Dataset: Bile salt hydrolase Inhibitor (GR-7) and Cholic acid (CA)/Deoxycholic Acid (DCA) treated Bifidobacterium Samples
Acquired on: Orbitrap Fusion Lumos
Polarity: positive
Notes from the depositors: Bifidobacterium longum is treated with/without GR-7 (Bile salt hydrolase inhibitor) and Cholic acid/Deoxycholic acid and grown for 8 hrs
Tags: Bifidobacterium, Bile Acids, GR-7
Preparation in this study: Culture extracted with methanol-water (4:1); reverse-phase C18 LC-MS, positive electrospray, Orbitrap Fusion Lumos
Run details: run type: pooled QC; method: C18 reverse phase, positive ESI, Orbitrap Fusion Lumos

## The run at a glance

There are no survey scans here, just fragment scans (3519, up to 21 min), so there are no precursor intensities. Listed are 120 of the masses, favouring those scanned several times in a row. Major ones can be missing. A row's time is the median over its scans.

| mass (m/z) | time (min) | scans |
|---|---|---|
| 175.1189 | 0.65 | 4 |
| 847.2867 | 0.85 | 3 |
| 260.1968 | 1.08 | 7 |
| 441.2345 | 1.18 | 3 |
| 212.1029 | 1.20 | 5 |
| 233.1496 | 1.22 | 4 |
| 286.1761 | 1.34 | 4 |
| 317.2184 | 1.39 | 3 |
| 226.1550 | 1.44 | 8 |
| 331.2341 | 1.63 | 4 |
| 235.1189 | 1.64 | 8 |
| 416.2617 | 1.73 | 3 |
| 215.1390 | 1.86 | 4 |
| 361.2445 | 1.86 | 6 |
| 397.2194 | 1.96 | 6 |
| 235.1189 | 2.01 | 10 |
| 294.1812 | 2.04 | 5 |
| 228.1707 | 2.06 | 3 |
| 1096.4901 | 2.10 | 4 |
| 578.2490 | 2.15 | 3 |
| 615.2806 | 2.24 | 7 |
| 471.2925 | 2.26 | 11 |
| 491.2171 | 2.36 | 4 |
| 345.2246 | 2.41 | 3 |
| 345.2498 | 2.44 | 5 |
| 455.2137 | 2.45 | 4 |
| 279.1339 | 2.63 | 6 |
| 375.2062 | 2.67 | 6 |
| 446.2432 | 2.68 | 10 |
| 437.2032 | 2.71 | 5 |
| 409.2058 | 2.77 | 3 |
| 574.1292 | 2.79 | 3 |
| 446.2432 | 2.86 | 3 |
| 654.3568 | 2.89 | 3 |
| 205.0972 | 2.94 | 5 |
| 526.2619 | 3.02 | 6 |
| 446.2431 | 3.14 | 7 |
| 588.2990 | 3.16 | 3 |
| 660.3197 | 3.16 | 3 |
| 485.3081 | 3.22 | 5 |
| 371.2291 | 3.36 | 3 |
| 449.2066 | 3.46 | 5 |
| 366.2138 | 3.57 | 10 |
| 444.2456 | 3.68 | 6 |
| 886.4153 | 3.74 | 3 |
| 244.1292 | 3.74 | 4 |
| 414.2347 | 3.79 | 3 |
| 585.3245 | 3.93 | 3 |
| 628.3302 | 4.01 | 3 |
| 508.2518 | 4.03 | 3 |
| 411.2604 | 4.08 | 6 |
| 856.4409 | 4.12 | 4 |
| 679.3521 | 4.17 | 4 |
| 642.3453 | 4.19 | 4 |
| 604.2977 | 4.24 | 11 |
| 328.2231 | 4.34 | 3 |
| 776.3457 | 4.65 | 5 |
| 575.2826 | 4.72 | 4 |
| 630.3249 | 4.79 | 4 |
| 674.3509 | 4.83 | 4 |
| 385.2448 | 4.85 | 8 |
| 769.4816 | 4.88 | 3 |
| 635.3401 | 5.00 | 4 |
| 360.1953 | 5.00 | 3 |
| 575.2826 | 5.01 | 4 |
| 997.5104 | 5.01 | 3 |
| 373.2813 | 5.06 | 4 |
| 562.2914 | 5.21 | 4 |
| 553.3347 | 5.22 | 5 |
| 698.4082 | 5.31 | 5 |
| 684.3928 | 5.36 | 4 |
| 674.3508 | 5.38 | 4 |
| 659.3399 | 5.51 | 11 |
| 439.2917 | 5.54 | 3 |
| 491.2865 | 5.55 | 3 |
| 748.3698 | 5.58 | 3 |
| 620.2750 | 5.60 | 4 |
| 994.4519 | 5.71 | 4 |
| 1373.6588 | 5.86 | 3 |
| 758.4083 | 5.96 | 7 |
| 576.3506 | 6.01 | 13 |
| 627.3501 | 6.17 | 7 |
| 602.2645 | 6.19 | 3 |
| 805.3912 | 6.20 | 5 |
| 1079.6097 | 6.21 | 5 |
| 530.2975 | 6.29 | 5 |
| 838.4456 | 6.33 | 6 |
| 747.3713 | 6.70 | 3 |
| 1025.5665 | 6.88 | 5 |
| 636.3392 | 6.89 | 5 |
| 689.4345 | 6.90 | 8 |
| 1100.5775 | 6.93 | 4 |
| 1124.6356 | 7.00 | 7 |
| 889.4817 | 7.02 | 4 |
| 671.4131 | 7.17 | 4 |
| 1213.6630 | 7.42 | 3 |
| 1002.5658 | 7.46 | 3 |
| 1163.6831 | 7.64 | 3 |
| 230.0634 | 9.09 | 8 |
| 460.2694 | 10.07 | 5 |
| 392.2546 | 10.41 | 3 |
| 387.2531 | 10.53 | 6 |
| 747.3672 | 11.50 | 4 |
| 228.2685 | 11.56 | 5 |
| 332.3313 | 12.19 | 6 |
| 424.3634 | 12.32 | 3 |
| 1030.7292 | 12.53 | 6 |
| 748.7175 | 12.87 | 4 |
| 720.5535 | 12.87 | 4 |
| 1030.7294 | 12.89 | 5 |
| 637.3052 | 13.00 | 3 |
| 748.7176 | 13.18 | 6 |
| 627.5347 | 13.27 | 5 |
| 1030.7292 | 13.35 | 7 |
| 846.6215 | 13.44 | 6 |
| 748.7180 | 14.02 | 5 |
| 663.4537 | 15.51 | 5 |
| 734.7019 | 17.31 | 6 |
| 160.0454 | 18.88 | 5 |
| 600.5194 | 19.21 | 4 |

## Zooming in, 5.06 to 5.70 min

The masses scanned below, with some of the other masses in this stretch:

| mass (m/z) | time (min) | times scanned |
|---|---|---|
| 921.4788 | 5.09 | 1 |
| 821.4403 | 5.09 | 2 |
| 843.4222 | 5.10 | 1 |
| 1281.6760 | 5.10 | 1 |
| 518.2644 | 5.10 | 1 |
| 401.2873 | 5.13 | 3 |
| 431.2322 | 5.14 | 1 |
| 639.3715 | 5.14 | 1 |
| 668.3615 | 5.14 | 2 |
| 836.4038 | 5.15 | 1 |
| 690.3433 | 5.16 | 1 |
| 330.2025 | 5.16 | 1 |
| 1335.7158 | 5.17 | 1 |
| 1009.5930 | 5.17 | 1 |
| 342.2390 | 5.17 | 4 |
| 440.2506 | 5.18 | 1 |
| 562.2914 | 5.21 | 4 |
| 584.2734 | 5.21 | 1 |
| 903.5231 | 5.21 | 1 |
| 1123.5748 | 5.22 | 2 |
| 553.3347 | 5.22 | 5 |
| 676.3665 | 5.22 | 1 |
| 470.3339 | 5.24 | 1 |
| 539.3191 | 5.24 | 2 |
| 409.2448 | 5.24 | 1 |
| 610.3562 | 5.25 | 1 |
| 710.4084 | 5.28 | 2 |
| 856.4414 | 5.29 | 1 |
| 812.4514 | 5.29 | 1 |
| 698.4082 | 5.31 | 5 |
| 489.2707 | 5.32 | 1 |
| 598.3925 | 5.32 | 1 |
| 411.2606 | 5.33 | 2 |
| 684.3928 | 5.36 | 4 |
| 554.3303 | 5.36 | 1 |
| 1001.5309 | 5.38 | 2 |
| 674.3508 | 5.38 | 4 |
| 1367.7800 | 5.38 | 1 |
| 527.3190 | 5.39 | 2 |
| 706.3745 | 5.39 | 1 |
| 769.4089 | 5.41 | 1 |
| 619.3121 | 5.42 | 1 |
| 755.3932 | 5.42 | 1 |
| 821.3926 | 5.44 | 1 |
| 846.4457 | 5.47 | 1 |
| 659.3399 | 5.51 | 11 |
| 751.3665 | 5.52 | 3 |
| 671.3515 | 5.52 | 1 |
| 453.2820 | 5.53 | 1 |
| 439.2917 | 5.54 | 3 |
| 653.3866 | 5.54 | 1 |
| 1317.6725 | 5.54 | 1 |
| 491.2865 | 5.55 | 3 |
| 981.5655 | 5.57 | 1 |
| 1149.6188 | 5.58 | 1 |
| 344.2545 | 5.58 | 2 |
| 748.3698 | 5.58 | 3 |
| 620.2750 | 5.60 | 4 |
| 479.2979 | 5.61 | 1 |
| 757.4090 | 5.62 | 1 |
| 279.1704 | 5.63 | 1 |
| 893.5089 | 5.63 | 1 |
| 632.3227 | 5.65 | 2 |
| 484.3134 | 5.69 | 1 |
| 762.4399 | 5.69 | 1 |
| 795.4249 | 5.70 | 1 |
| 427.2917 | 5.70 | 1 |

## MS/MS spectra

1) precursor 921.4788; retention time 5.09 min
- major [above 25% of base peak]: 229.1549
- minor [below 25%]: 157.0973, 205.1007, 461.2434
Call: Likely formula C20H36N4O6S ([2M+H]+, ion C40H73N8O12S2+). Another ion of the same compound would help confirm this. (p = 0.77).
Assigned peaks: m/z 157.0973 C7H13N2O2+ | m/z 229.1549 C11H21N2O3+

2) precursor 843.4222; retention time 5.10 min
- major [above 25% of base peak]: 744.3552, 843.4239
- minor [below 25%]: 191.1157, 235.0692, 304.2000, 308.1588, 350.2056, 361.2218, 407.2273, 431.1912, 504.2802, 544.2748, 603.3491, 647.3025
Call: Tentative composition C38H60N8NaO12+. (p = 0.58).
Assigned peaks: m/z 191.1157 C9H16N2NaO+ | m/z 304.2000 C15H27N3NaO2+ | m/z 843.4239 C38H60N8NaO12+ precursor
Possible structures for C38H60N8O12 [M+Na]+ (probability): CC(C)CC(NC(=O)C(NC(=O)C1CCCN1C(=O)C(CCC(=O)O)NC(=O)C1CCC(=O)N1)C(C)C)C(=O)NCC(=O)N1CCCC1C(=O)NC(C(=O)O)C(C)C (in silico), p=0.10 | not listed, p=0.90

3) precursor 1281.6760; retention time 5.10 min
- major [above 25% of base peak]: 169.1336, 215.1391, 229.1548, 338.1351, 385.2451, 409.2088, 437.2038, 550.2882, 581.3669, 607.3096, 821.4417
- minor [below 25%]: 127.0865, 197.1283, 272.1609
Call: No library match. No confident formula. Small ions: 169.1336 C9H17N2O+, 127.0865 C6H11N2O+.

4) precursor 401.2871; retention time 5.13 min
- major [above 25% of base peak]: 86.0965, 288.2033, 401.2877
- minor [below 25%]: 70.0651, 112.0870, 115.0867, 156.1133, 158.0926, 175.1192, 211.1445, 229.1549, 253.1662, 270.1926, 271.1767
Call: [M+H]+ of C18H36N6O4; a weak lead is Ile-Arg-Leu, CCC(C)C(N)C(=O)NC(CCCN=C(N)N)C(=O)NC(CC(C)C)C(=O)O or something close to it. (p = 0.53). Likely class: Polypeptides.
Assigned peaks: m/z 70.0651 C4H8N+ | m/z 86.0965 C5H12N+ | m/z 112.0870 C5H10N3+ | m/z 115.0867 C5H11N2O+ | m/z 156.1133 C7H14N3O+ | m/z 158.0926 C6H12N3O2+ | m/z 175.1192 C6H15N4O2+ | m/z 229.1549 C11H21N2O3+ | m/z 253.1662 C12H21N4O2+ | m/z 270.1926 C12H24N5O2+ | m/z 271.1767 C12H23N4O3+ | m/z 288.2033 C12H26N5O3+ | m/z 401.2877 C18H37N6O4+ precursor

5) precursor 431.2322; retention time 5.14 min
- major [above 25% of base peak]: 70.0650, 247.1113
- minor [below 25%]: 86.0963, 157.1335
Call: Likely formula C19H34N4O5S ([M+H]+, ion C19H35N4O5S+). (p = 1.00). Likely class: Polypeptides.
Assigned peaks: m/z 70.0650 C4H8N+ | m/z 86.0963 C5H12N+ | m/z 157.1335 C8H17N2O+ | m/z 247.1113 C10H19N2O3S+
Possible structures for C19H34N4O5S [M+H]+ (probability): CCC(C)C(NC(=O)C(C)N)C(=O)N1CCCC1C(=O)NC(CCSC)C(=O)O, p=0.26 | CSCCC(NC(=O)C1CCCN1C(=O)C(CC(C)C)NC(=O)C(C)N)C(=O)O, p=0.16 | not listed, p=0.58

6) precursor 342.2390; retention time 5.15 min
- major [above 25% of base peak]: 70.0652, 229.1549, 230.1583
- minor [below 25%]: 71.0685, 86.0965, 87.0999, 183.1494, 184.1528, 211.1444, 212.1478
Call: Ion formula C17H32N3O4+; adduct and structure open. (p = 1.00). Likely class: Carboxylic acids and derivatives.
Assigned peaks: m/z 70.0652 C4H8N+ | m/z 86.0965 C5H12N+ | m/z 183.1494 C10H19N2O+ | m/z 211.1444 C11H19N2O2+ | m/z 229.1549 C11H21N2O3+

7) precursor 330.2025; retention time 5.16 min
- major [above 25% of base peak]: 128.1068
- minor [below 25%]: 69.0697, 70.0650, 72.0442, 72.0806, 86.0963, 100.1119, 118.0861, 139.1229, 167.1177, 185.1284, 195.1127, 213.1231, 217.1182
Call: Likely formula C15H27N3O5 ([M+H]+, ion C15H28N3O5+). (p = 0.85). Likely class: Carboxylic acids and derivatives.
Assigned peaks: m/z 69.0697 C5H9+ | m/z 70.0650 C4H8N+ | m/z 72.0442 C3H6NO+ | m/z 72.0806 C4H10N+ | m/z 86.0963 C5H12N+ | m/z 100.1119 C6H14N+ | m/z 118.0861 C5H12NO2+ | m/z 128.1068 C7H14NO+ | m/z 139.1229 C8H15N2+ | m/z 167.1177 C9H15N2O+ | m/z 185.1284 C9H17N2O2+ | m/z 195.1127 C10H15N2O2+ | m/z 213.1231 C10H17N2O3+ | m/z 217.1182 C9H17N2O4+

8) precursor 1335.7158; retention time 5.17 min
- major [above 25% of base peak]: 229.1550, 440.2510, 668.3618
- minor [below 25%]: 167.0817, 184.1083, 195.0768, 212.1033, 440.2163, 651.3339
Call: Tentative composition C60H99N14O20+. (p = 0.65).
Assigned peaks: m/z 167.0817 C8H11N2O2+ | m/z 212.1033 C9H14N3O3+ | m/z 229.1550 C11H21N2O3+

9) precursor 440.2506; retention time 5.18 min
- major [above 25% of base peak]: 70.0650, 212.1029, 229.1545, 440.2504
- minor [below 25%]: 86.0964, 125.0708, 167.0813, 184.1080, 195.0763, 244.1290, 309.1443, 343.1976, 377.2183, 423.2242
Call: Likely formula C20H33N5O6 ([M+H]+, ion C20H34N5O6+). This scan alone may not settle the call. (p = 0.92).
Assigned peaks: m/z 70.0650 C4H8N+ | m/z 125.0708 C6H9N2O+ | m/z 167.0813 C8H11N2O2+ | m/z 184.1080 C8H14N3O2+ | m/z 195.0763 C9H11N2O3+ | m/z 212.1029 C9H14N3O3+ | m/z 229.1545 C11H21N2O3+ | m/z 244.1290 C10H18N3O4+ | m/z 309.1443 C15H21N2O5+ | m/z 343.1976 C15H27N4O5+ (loss of C5H7NO) | m/z 440.2504 C20H34N5O6+ precursor

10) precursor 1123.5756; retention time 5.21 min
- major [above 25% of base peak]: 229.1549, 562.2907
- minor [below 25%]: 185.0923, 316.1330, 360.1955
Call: Tentative composition C48H87N10O16S2+. (p = 0.72).
Assigned peaks: m/z 229.1549 C11H21N2O3+

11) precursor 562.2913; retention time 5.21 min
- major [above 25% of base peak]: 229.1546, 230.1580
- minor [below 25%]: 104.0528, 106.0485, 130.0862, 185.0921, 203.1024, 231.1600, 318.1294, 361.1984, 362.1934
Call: Likely formula C24H43N5O8S ([M+H]+, ion C24H44N5O8S+). (p = 0.89).
Assigned peaks: m/z 104.0528 C4H10NS+ | m/z 130.0862 C6H12NO2+ | m/z 185.0921 C8H13N2O3+ | m/z 203.1024 C8H15N2O4+ | m/z 229.1546 C11H21N2O3+ | m/z 231.1600 C13H19N4+ | m/z 318.1294 C12H20N3O7+

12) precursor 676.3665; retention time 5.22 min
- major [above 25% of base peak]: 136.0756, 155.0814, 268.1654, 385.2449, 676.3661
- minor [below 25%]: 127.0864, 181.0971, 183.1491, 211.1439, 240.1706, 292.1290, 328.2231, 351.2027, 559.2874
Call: Likely formula C32H49N7O9 ([M+H]+, ion C32H50N7O9+). (p = 0.90).
Assigned peaks: m/z 127.0864 C6H11N2O+ | m/z 136.0756 C8H10NO+ | m/z 155.0814 C7H11N2O2+ | m/z 181.0971 C9H13N2O2+ | m/z 183.1491 C10H19N2O+ | m/z 211.1439 C11H19N2O2+ | m/z 240.1706 C12H22N3O2+ | m/z 268.1654 C13H22N3O3+ | m/z 292.1290 C14H18N3O4+ | m/z 328.2231 C16H30N3O4+ | m/z 351.2027 C17H27N4O4+ | m/z 385.2449 C18H33N4O5+ | m/z 559.2874 C27H39N6O7+ | m/z 676.3661 C32H50N7O9+ precursor

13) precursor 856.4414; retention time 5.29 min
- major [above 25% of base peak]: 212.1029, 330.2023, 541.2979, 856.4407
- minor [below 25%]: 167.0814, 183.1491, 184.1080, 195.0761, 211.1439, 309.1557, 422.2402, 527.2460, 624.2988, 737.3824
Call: Likely formula C37H61N9O14 ([M+H]+, ion C37H62N9O14+). (p = 0.82).
Assigned peaks: m/z 167.0814 C8H11N2O2+ | m/z 183.1491 C10H19N2O+ | m/z 184.1080 C8H14N3O2+ | m/z 195.0761 C9H11N2O3+ | m/z 211.1439 C11H19N2O2+ | m/z 212.1029 C9H14N3O3+ | m/z 309.1557 C14H21N4O4+ | m/z 330.2023 C15H28N3O5+ | m/z 527.2460 C22H35N6O9+ | m/z 737.3824 C33H53N8O11+ | m/z 856.4407 C37H62N9O14+ precursor

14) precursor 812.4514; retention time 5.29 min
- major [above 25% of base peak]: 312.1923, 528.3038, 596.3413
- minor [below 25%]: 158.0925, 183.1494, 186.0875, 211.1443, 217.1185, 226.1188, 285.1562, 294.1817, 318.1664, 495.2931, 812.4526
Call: Likely formula C36H61N9O12 ([M+H]+, ion C36H62N9O12+). (p = 0.78).
Assigned peaks: m/z 158.0925 C6H12N3O2+ | m/z 183.1494 C10H19N2O+ | m/z 186.0875 C7H12N3O3+ | m/z 211.1443 C11H19N2O2+ | m/z 226.1188 C10H16N3O3+ | m/z 294.1817 C15H24N3O3+ | m/z 495.2931 C23H39N6O6+ | m/z 812.4526 C36H62N9O12+ precursor

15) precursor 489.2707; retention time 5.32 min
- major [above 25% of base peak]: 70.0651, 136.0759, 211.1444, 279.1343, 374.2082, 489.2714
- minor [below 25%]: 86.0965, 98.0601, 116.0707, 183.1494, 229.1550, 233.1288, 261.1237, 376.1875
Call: [M+H]+ of C25H36N4O6; a weak lead is CC(C)CC(N)C(=O)N1CCCC1C(=O)NC(Cc1ccc(O)cc1)C(=O)N1CCCC1C(=O)O or something close to it. (p = 0.67). Likely class: Polypeptides.
Assigned peaks: m/z 70.0651 C4H8N+ | m/z 86.0965 C5H12N+ | m/z 98.0601 C5H8NO+ | m/z 116.0707 C5H10NO2+ | m/z 136.0759 C8H10NO+ | m/z 183.1494 C10H19N2O+ | m/z 211.1444 C11H19N2O2+ | m/z 229.1550 C11H21N2O3+ | m/z 233.1288 C13H17N2O2+ | m/z 261.1237 C14H17N2O3+ | m/z 279.1343 C14H19N2O4+ | m/z 489.2714 C25H37N4O6+ precursor

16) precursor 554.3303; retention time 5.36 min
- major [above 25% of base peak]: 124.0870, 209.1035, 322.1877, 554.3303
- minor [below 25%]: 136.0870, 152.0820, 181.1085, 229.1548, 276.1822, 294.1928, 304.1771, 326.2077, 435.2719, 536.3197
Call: Likely formula C25H43N7O7 ([M+H]+, ion C25H44N7O7+). (p = 0.76). Likely class: Polypeptides.
Assigned peaks: m/z 124.0870 C6H10N3+ | m/z 136.0870 C7H10N3+ | m/z 152.0820 C7H10N3O+ | m/z 181.1085 C8H13N4O+ | m/z 209.1035 C9H13N4O2+ | m/z 229.1548 C11H21N2O3+ | m/z 276.1822 C14H22N5O+ | m/z 294.1928 C14H24N5O2+ | m/z 304.1771 C15H22N5O2+ | m/z 322.1877 C15H24N5O3+ | m/z 326.2077 C16H28N3O4+ | m/z 435.2719 C21H35N6O4+ | m/z 536.3197 C25H42N7O6+ (loss of H2O) | m/z 554.3303 C25H44N7O7+ precursor

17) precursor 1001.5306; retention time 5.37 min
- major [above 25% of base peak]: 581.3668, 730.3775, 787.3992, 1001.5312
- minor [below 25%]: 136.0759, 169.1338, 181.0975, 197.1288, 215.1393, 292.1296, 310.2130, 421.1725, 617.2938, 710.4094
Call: [M+H]+ of C47H72N10O14; a weak lead is CC(C)CC(NC(=O)C(NC(=O)C1CCCN1C(=O)C(CCC(=O)O)NC(=O)C(CCC(N)=O)NC(=O)C(N)Cc1ccc(O)cc1)C(C)C)C(=O)NCC(=O)N1CCCC1C(=O)NC(C(=O)O)C(C)C or something close to it. (p = 0.51). Likely class: Carboxylic acids and derivatives.
Assigned peaks: m/z 136.0759 C8H10NO+ | m/z 169.1338 C9H17N2O+ | m/z 181.0975 C9H13N2O2+ | m/z 197.1288 C10H17N2O2+ | m/z 215.1393 C10H19N2O3+ | m/z 310.2130 C16H28N3O3+ | m/z 1001.5312 C47H73N10O14+ precursor
Possible structures for C47H72N10O14 [M+H]+ (probability): CC(C)CC(NC(=O)C(NC(=O)C1CCCN1C(=O)C(CCC(=O)O)NC(=O)C(CCC(N)=O)NC(=O)C(N)Cc1ccc(O)cc1)C(C)C)C(=O)NCC(=O)N1CCCC1C(=O)NC(C(=O)O)C(C)C, p=0.37 | not listed, p=0.63

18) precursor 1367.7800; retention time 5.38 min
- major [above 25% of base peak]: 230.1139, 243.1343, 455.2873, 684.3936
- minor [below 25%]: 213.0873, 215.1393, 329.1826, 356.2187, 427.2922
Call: Likely formula C31H53N7O10 ([2M+H]+, ion C62H107N14O20+). Another ion of the same compound would help confirm this. (p = 0.73).
Assigned peaks: m/z 215.1393 C10H19N2O3+

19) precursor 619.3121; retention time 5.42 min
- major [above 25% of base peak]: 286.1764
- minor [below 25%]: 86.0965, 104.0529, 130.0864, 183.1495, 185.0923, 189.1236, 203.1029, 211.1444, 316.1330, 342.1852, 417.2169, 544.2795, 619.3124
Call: Likely formula C26H46N6O9S ([M+H]+, ion C26H47N6O9S+). (p = 0.89). Likely class: Polypeptides.
Assigned peaks: m/z 104.0529 C4H10NS+ | m/z 130.0864 C6H12NO2+ | m/z 183.1495 C10H19N2O+ | m/z 185.0923 C8H13N2O3+ | m/z 189.1236 C8H17N2O3+ | m/z 211.1444 C11H19N2O2+ | m/z 286.1764 C13H24N3O4+ | m/z 417.2169 C18H33N4O5S+ | m/z 544.2795 C24H42N5O7S+ (loss of C2H5NO2) | m/z 619.3124 C26H47N6O9S+ precursor

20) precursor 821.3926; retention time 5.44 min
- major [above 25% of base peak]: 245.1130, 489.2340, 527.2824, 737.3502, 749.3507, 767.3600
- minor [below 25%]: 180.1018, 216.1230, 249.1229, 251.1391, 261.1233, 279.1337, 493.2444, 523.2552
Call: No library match. No confident formula. Neutral losses: 3 H2O to 767.3600.

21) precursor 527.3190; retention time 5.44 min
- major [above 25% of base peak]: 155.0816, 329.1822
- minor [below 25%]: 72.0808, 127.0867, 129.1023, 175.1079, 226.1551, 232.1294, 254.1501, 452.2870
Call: Likely formula C24H42N6O7 ([M+H]+, ion C24H43N6O7+). (p = 0.74).
Assigned peaks: m/z 72.0808 C4H10N+ | m/z 127.0867 C6H11N2O+ | m/z 129.1023 C6H13N2O+ | m/z 155.0816 C7H11N2O2+ | m/z 175.1079 C7H15N2O3+ | m/z 226.1551 C11H20N3O2+ | m/z 254.1501 C12H20N3O3+ | m/z 329.1822 C14H25N4O5+ | m/z 452.2870 C22H38N5O5+ (loss of C2H5NO2)

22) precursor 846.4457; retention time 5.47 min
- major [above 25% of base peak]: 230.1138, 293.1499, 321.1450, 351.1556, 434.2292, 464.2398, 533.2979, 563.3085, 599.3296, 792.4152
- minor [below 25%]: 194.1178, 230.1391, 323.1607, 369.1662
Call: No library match. No confident formula. Neutral losses: 3 H2O to 792.4152.

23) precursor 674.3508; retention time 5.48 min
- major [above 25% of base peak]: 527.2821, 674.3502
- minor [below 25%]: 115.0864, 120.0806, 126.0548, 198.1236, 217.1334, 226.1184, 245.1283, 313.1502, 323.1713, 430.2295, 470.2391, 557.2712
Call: [M+H]+ of C32H47N7O9; probably CC(C)C(NC(=O)C(CO)NC(=O)C(CCC(N)=O)NC(=O)C1CCCN1C(=O)C1CCCN1C(=O)C(N)Cc1ccccc1)C(=O)O or a near isomer. (p = 0.74). Likely class: Polypeptides.
Assigned peaks: m/z 115.0864 C5H11N2O+ | m/z 120.0806 C8H10N+ | m/z 126.0548 C6H8NO2+ | m/z 198.1236 C9H16N3O2+ | m/z 217.1334 C13H17N2O+ | m/z 226.1184 C10H16N3O3+ | m/z 245.1283 C14H17N2O2+ | m/z 313.1502 C13H21N4O5+ | m/z 323.1713 C15H23N4O4+ | m/z 430.2295 C18H32N5O7+ | m/z 527.2821 C23H39N6O8+ | m/z 557.2712 C27H37N6O7+ | m/z 674.3502 C32H48N7O9+ precursor

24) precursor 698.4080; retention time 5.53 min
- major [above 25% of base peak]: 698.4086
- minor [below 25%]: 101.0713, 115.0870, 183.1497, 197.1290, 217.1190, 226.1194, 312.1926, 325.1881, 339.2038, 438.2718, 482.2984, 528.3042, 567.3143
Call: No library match. No confident formula. Small ions: 115.0870 C5H11N2O+, 101.0713 C4H9N2O+.

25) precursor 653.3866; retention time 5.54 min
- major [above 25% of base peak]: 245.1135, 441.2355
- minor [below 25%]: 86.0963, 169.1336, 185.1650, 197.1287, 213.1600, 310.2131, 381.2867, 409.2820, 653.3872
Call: [M+H]+ of C31H52N6O9; a weak lead is CC(C)CC(NC(=O)C(N)C(C)C)C(=O)N1CCCC1C(=O)NC(C(=O)N1CCCC1C(=O)NC(CCC(=O)O)C(=O)O)C(C)C or something close to it. (p = 0.55).
Assigned peaks: m/z 86.0963 C5H12N+ | m/z 169.1336 C9H17N2O+ | m/z 185.1650 C10H21N2O+ | m/z 197.1287 C10H17N2O2+ | m/z 213.1600 C11H21N2O2+ | m/z 310.2131 C16H28N3O3+ | m/z 381.2867 C20H37N4O3+ | m/z 409.2820 C23H39NO5+• | m/z 441.2355 C22H35NO8+• | m/z 653.3872 C31H53N6O9+ precursor

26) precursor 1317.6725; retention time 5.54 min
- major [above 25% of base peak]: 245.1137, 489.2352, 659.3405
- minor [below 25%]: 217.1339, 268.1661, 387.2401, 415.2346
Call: Ion formula C64H93N12O18+; adduct and structure open. (p = 0.93).
Assigned peaks: m/z 217.1339 C13H17N2O+ | m/z 268.1661 C13H22N3O3+

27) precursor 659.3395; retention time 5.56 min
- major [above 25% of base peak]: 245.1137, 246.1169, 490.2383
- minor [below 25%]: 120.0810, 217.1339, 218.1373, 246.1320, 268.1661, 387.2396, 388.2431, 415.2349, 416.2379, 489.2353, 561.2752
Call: [M+H]+ of C32H46N6O9; probably CC(NC(=O)C(N)C(C)C)C(=O)N1CCCC1C(=O)NC(Cc1ccccc1)C(=O)N1CCCC1C(=O)NC(CCC(=O)O)C(=O)O or a near isomer. (p = 0.78). Likely class: Carboxylic acids and derivatives.
Assigned peaks: m/z 120.0810 C8H10N+ | m/z 217.1339 C13H17N2O+ | m/z 268.1661 C13H22N3O3+ | m/z 387.2396 C21H31N4O3+ | m/z 388.2431 C18H34N3O6+ | m/z 490.2383 C19H34N6O9+•

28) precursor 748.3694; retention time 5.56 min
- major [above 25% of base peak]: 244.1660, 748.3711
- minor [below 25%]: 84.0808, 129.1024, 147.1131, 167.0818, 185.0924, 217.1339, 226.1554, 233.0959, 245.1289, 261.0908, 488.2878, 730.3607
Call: [M+H]+ of C35H53N7O9S; probably CSCCC(NC(=O)C(N)CCC(=O)O)C(=O)N1CCCC1C(=O)NC(Cc1ccccc1)C(=O)N1CCCC1C(=O)NC(CCCCN)C(=O)O or a near isomer. (p = 0.78). Likely class: Polypeptides.
Assigned peaks: m/z 84.0808 C5H10N+ | m/z 129.1024 C6H13N2O+ | m/z 147.1131 C6H15N2O2+ | m/z 167.0818 C8H11N2O2+ | m/z 185.0924 C8H13N2O3+ | m/z 217.1339 C13H17N2O+ | m/z 226.1554 C11H20N3O2+ | m/z 244.1660 C11H22N3O3+ | m/z 245.1289 C14H17N2O2+ | m/z 730.3607 C35H52N7O8S+ (loss of H2O) | m/z 748.3711 C35H54N7O9S+ precursor

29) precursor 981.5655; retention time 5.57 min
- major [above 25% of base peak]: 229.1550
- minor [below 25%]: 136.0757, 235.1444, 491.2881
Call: Likely formula C25H38N4O6 ([2M+H]+, ion C50H77N8O12+). Another ion of the same compound would help confirm this. (p = 0.87).
Assigned peaks: m/z 136.0757 C8H10NO+ | m/z 229.1550 C11H21N2O3+ | m/z 235.1444 C13H19N2O2+ | m/z 491.2881 C26H35N8O2+

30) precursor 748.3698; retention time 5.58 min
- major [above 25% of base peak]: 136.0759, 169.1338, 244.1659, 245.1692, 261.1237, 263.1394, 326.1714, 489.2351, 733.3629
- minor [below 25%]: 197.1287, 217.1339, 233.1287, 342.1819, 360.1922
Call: [M+H]+ of C35H53N7O9S; probably CSCCC(NC(=O)C(N)CCC(=O)O)C(=O)N1CCCC1C(=O)NC(Cc1ccccc1)C(=O)N1CCCC1C(=O)NC(CCCCN)C(=O)O or a near isomer. (p = 0.72). Likely class: Polypeptides. This scan alone may not settle the call.
Assigned peaks: m/z 136.0759 C8H10NO+ | m/z 169.1338 C9H17N2O+ | m/z 197.1287 C10H17N2O2+ | m/z 217.1339 C13H17N2O+ | m/z 233.1287 C13H17N2O2+ | m/z 244.1659 C11H22N3O3+ | m/z 261.1237 C14H17N2O3+ | m/z 263.1394 C14H19N2O3+

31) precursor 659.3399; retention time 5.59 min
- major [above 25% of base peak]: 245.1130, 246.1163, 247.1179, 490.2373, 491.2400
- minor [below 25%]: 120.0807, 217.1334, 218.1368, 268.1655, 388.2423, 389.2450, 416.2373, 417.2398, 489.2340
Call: [M+H]+ of C32H46N6O9; a weak lead is CC(NC(=O)C(N)C(C)C)C(=O)N1CCCC1C(=O)NC(Cc1ccccc1)C(=O)N1CCCC1C(=O)NC(CCC(=O)O)C(=O)O or something close to it. (p = 0.51). Likely class: Carboxylic acids and derivatives.
Assigned peaks: m/z 120.0807 C8H10N+ | m/z 217.1334 C13H17N2O+ | m/z 245.1130 C10H17N2O5+ | m/z 268.1655 C13H22N3O3+ | m/z 389.2450 C23H29N6+ | m/z 417.2398 C24H29N6O+ | m/z 489.2340 C24H33N4O7+ | m/z 490.2373 C19H34N6O9+• | m/z 491.2400 C28H33N3O5+•
Possible structures for C32H46N6O9 [M+H]+ (probability): CC(NC(=O)C(N)C(C)C)C(=O)N1CCCC1C(=O)NC(Cc1ccccc1)C(=O)N1CCCC1C(=O)NC(CCC(=O)O)C(=O)O, p=0.28 | not listed, p=0.72

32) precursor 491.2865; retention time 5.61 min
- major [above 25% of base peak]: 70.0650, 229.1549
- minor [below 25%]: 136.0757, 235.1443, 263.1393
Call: Comes out with scan 29, and together they fit one molecule, C25H38N4O6, as [2M+H]+ there and [M+H]+ here. The ion is then C25H39N4O6+.
Assigned peaks: m/z 70.0650 C4H8N+ | m/z 136.0757 C8H10NO+ | m/z 229.1549 C11H21N2O3+ | m/z 235.1443 C13H19N2O2+

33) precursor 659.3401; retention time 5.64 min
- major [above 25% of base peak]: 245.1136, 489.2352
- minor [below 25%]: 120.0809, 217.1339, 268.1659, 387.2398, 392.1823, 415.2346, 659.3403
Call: [M+H]+ of C32H46N6O9; probably CC(NC(=O)C(N)C(C)C)C(=O)N1CCCC1C(=O)NC(Cc1ccccc1)C(=O)N1CCCC1C(=O)NC(CCC(=O)O)C(=O)O or a near isomer. (p = 0.79). Likely class: Carboxylic acids and derivatives.
Assigned peaks: m/z 120.0809 C8H10N+ | m/z 217.1339 C13H17N2O+ | m/z 268.1659 C13H22N3O3+ | m/z 415.2346 C22H31N4O4+ | m/z 659.3403 C32H47N6O9+ precursor

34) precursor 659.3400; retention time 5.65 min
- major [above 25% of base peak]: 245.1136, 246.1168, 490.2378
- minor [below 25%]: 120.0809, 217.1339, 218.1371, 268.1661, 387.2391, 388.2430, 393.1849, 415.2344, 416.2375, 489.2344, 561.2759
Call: [M+H]+ of C32H46N6O9; probably CC(NC(=O)C(N)C(C)C)C(=O)N1CCCC1C(=O)NC(Cc1ccccc1)C(=O)N1CCCC1C(=O)NC(CCC(=O)O)C(=O)O or a near isomer. (p = 0.78). Likely class: Carboxylic acids and derivatives.
Assigned peaks: m/z 120.0809 C8H10N+ | m/z 217.1339 C13H17N2O+ | m/z 268.1661 C13H22N3O3+ | m/z 388.2430 C18H34N3O6+ | m/z 415.2344 C22H31N4O4+ | m/z 489.2344 C24H33N4O7+ | m/z 490.2378 C19H34N6O9+•

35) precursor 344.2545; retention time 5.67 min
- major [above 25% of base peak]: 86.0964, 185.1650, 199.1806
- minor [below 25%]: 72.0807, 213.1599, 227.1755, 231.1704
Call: [M+H]+ of C17H33N3O4; a weak lead is Val-Leu-Ile, CCC(C)C(NC(=O)C(CC(C)C)NC(=O)C(N)C(C)C)C(=O)O or something close to it. (p = 0.51). Likely class: Polypeptides.
Assigned peaks: m/z 72.0807 C4H10N+ | m/z 86.0964 C5H12N+ | m/z 185.1650 C10H21N2O+ | m/z 199.1806 C11H23N2O+ | m/z 213.1599 C11H21N2O2+ | m/z 227.1755 C12H23N2O2+ | m/z 231.1704 C11H23N2O3+

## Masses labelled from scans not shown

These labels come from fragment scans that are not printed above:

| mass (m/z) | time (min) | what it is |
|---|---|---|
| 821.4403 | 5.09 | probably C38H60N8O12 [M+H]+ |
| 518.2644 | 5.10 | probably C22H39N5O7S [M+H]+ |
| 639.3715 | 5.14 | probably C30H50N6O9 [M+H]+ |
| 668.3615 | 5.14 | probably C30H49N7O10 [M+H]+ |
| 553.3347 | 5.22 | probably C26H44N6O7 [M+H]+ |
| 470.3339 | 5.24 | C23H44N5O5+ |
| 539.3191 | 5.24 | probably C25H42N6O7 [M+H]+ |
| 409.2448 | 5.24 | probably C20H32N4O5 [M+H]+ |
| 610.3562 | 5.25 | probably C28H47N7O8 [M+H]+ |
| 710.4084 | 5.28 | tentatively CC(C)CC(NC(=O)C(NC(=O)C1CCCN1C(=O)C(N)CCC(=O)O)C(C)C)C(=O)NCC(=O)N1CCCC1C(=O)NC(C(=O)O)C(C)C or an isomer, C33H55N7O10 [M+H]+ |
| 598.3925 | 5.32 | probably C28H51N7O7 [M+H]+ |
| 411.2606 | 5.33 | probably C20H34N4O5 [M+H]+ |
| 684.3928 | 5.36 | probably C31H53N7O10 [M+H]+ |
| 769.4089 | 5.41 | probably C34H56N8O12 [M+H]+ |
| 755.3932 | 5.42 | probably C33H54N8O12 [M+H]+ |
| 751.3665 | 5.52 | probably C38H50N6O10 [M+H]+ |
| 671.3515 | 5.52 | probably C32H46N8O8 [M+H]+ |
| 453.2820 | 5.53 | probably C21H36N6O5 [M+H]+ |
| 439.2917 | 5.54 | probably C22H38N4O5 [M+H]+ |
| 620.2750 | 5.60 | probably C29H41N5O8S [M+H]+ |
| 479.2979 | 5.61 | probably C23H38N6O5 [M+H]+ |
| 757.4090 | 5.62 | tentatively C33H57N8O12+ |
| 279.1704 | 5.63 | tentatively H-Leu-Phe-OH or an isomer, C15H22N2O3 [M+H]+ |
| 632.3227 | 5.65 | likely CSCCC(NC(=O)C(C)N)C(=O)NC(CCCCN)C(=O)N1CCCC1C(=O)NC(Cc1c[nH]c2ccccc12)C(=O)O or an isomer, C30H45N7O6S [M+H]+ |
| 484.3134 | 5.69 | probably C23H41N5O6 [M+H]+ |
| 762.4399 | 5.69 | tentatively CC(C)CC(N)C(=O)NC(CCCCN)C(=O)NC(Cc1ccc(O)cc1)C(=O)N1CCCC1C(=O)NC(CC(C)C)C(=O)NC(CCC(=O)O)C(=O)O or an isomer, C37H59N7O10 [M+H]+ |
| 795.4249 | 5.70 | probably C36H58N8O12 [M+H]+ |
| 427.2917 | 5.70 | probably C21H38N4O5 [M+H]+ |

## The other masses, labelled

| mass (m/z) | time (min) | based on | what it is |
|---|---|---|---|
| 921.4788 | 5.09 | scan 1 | probably C20H36N4O6S [2M+H]+ |
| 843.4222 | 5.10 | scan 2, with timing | probably [M+Na]+ of the molecule that gives 821.4403 (C38H60N8O12) |
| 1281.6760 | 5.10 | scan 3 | unknown |
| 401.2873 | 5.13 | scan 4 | tentatively Ile-Arg-Leu or an isomer, C18H36N6O4 [M+H]+ |
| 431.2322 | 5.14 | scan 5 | probably C19H34N4O5S [M+H]+ |
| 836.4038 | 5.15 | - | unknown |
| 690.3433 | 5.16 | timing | probably [M+Na]+ of the molecule that gives 668.3615 (C30H49N7O10) |
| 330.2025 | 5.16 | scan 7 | probably C15H27N3O5 [M+H]+ |
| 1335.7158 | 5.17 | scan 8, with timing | probably [2M+H]+ of the molecule that gives 668.3615 (C30H49N7O10) |
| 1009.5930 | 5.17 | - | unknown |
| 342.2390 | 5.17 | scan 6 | C17H32N3O4+ |
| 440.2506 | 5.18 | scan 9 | probably C20H33N5O6 [M+H]+ |
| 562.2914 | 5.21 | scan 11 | probably C24H43N5O8S [M+H]+ |
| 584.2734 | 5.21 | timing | probably [M+Na]+ of the molecule that gives 562.2914 (C24H43N5O8S) |
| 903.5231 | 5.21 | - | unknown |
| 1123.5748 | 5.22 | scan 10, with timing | probably [2M+H]+ of the molecule that gives 562.2914 (C24H43N5O8S) |
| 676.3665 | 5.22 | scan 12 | probably C32H49N7O9 [M+H]+ |
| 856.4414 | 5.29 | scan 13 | probably C37H61N9O14 [M+H]+ |
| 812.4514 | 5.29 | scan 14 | probably C36H61N9O12 [M+H]+ |
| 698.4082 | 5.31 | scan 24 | unknown |
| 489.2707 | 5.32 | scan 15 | tentatively CC(C)CC(N)C(=O)N1CCCC1C(=O)NC(Cc1ccc(O)cc1)C(=O)N1CCCC1C(=O)O or an isomer, C25H36N4O6 [M+H]+ |
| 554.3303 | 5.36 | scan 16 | probably C25H43N7O7 [M+H]+ |
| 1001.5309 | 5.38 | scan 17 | tentatively CC(C)CC(NC(=O)C(NC(=O)C1CCCN1C(=O)C(CCC(=O)O)NC(=O)C(CCC(N)=O)NC(=O)C(N)Cc1ccc(O)cc1)C(C)C)C(=O)NCC(=O)N1CCCC1C(=O)NC(C(=O)O)C(C)C or an isomer, C47H72N10O14 [M+H]+ |
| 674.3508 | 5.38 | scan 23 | likely CC(C)C(NC(=O)C(CO)NC(=O)C(CCC(N)=O)NC(=O)C1CCCN1C(=O)C1CCCN1C(=O)C(N)Cc1ccccc1)C(=O)O or an isomer, C32H47N7O9 [M+H]+ |
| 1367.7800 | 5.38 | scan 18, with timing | probably [2M+H]+ of the molecule that gives 684.3928 (C31H53N7O10) |
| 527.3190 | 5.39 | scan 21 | probably C24H42N6O7 [M+H]+ |
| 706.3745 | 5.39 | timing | probably [M+Na]+ of the molecule that gives 684.3928 (C31H53N7O10) |
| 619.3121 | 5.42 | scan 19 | probably C26H46N6O9S [M+H]+ |
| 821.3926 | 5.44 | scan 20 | unknown |
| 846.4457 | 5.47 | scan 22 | unknown |
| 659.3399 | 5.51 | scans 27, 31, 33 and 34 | likely CC(NC(=O)C(N)C(C)C)C(=O)N1CCCC1C(=O)NC(Cc1ccccc1)C(=O)N1CCCC1C(=O)NC(CCC(=O)O)C(=O)O or an isomer, C32H46N6O9 [M+H]+ |
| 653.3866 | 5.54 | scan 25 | tentatively CC(C)CC(NC(=O)C(N)C(C)C)C(=O)N1CCCC1C(=O)NC(C(=O)N1CCCC1C(=O)NC(CCC(=O)O)C(=O)O)C(C)C or an isomer, C31H52N6O9 [M+H]+ |
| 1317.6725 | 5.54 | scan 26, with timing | probably [2M+H]+ of the molecule that gives 659.3399 (C32H46N6O9) |
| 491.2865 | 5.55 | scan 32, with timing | probably [M+H]+ of the molecule that gives 981.5655 (C25H38N4O6) |
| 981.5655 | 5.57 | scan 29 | probably C25H38N4O6 [2M+H]+ |
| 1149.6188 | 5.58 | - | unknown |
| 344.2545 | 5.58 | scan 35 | tentatively Val-Leu-Ile or an isomer, C17H33N3O4 [M+H]+ |
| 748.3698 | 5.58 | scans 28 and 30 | likely CSCCC(NC(=O)C(N)CCC(=O)O)C(=O)N1CCCC1C(=O)NC(Cc1ccccc1)C(=O)N1CCCC1C(=O)NC(CCCCN)C(=O)O or an isomer, C35H53N7O9S [M+H]+ |
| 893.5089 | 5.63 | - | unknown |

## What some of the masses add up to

- At 5.09 min, 2 masses probably come from one molecule, C38H60N8O12: 821.4403 [M+H]+ and 843.4222 [M+Na]+.
- At 5.14 min, 3 masses probably come from one molecule, C30H49N7O10: 668.3615 [M+H]+, 690.3433 [M+Na]+ and 1335.7158 [2M+H]+.
- At 5.21 min, 3 masses probably come from one molecule, C24H43N5O8S: 562.2914 [M+H]+, 584.2734 [M+Na]+ and 1123.5748 [2M+H]+.
- At 5.36 min, 3 masses probably come from one molecule, C31H53N7O10: 684.3928 [M+H]+, 706.3745 [M+Na]+ and 1367.7800 [2M+H]+.
- At 5.51 min, 2 masses probably come from one molecule, likely CC(NC(=O)C(N)C(C)C)C(=O)N1CCCC1C(=O)NC(Cc1ccccc1)C(=O)N1CCCC1C(=O)NC(CCC(=O)O)C(=O)O or an isomer (C32H46N6O9): 659.3399 [M+H]+ and 1317.6725 [2M+H]+.
- At 5.57 min, 2 masses probably come from one molecule, C25H38N4O6: 981.5655 [2M+H]+ and 491.2865 [M+H]+.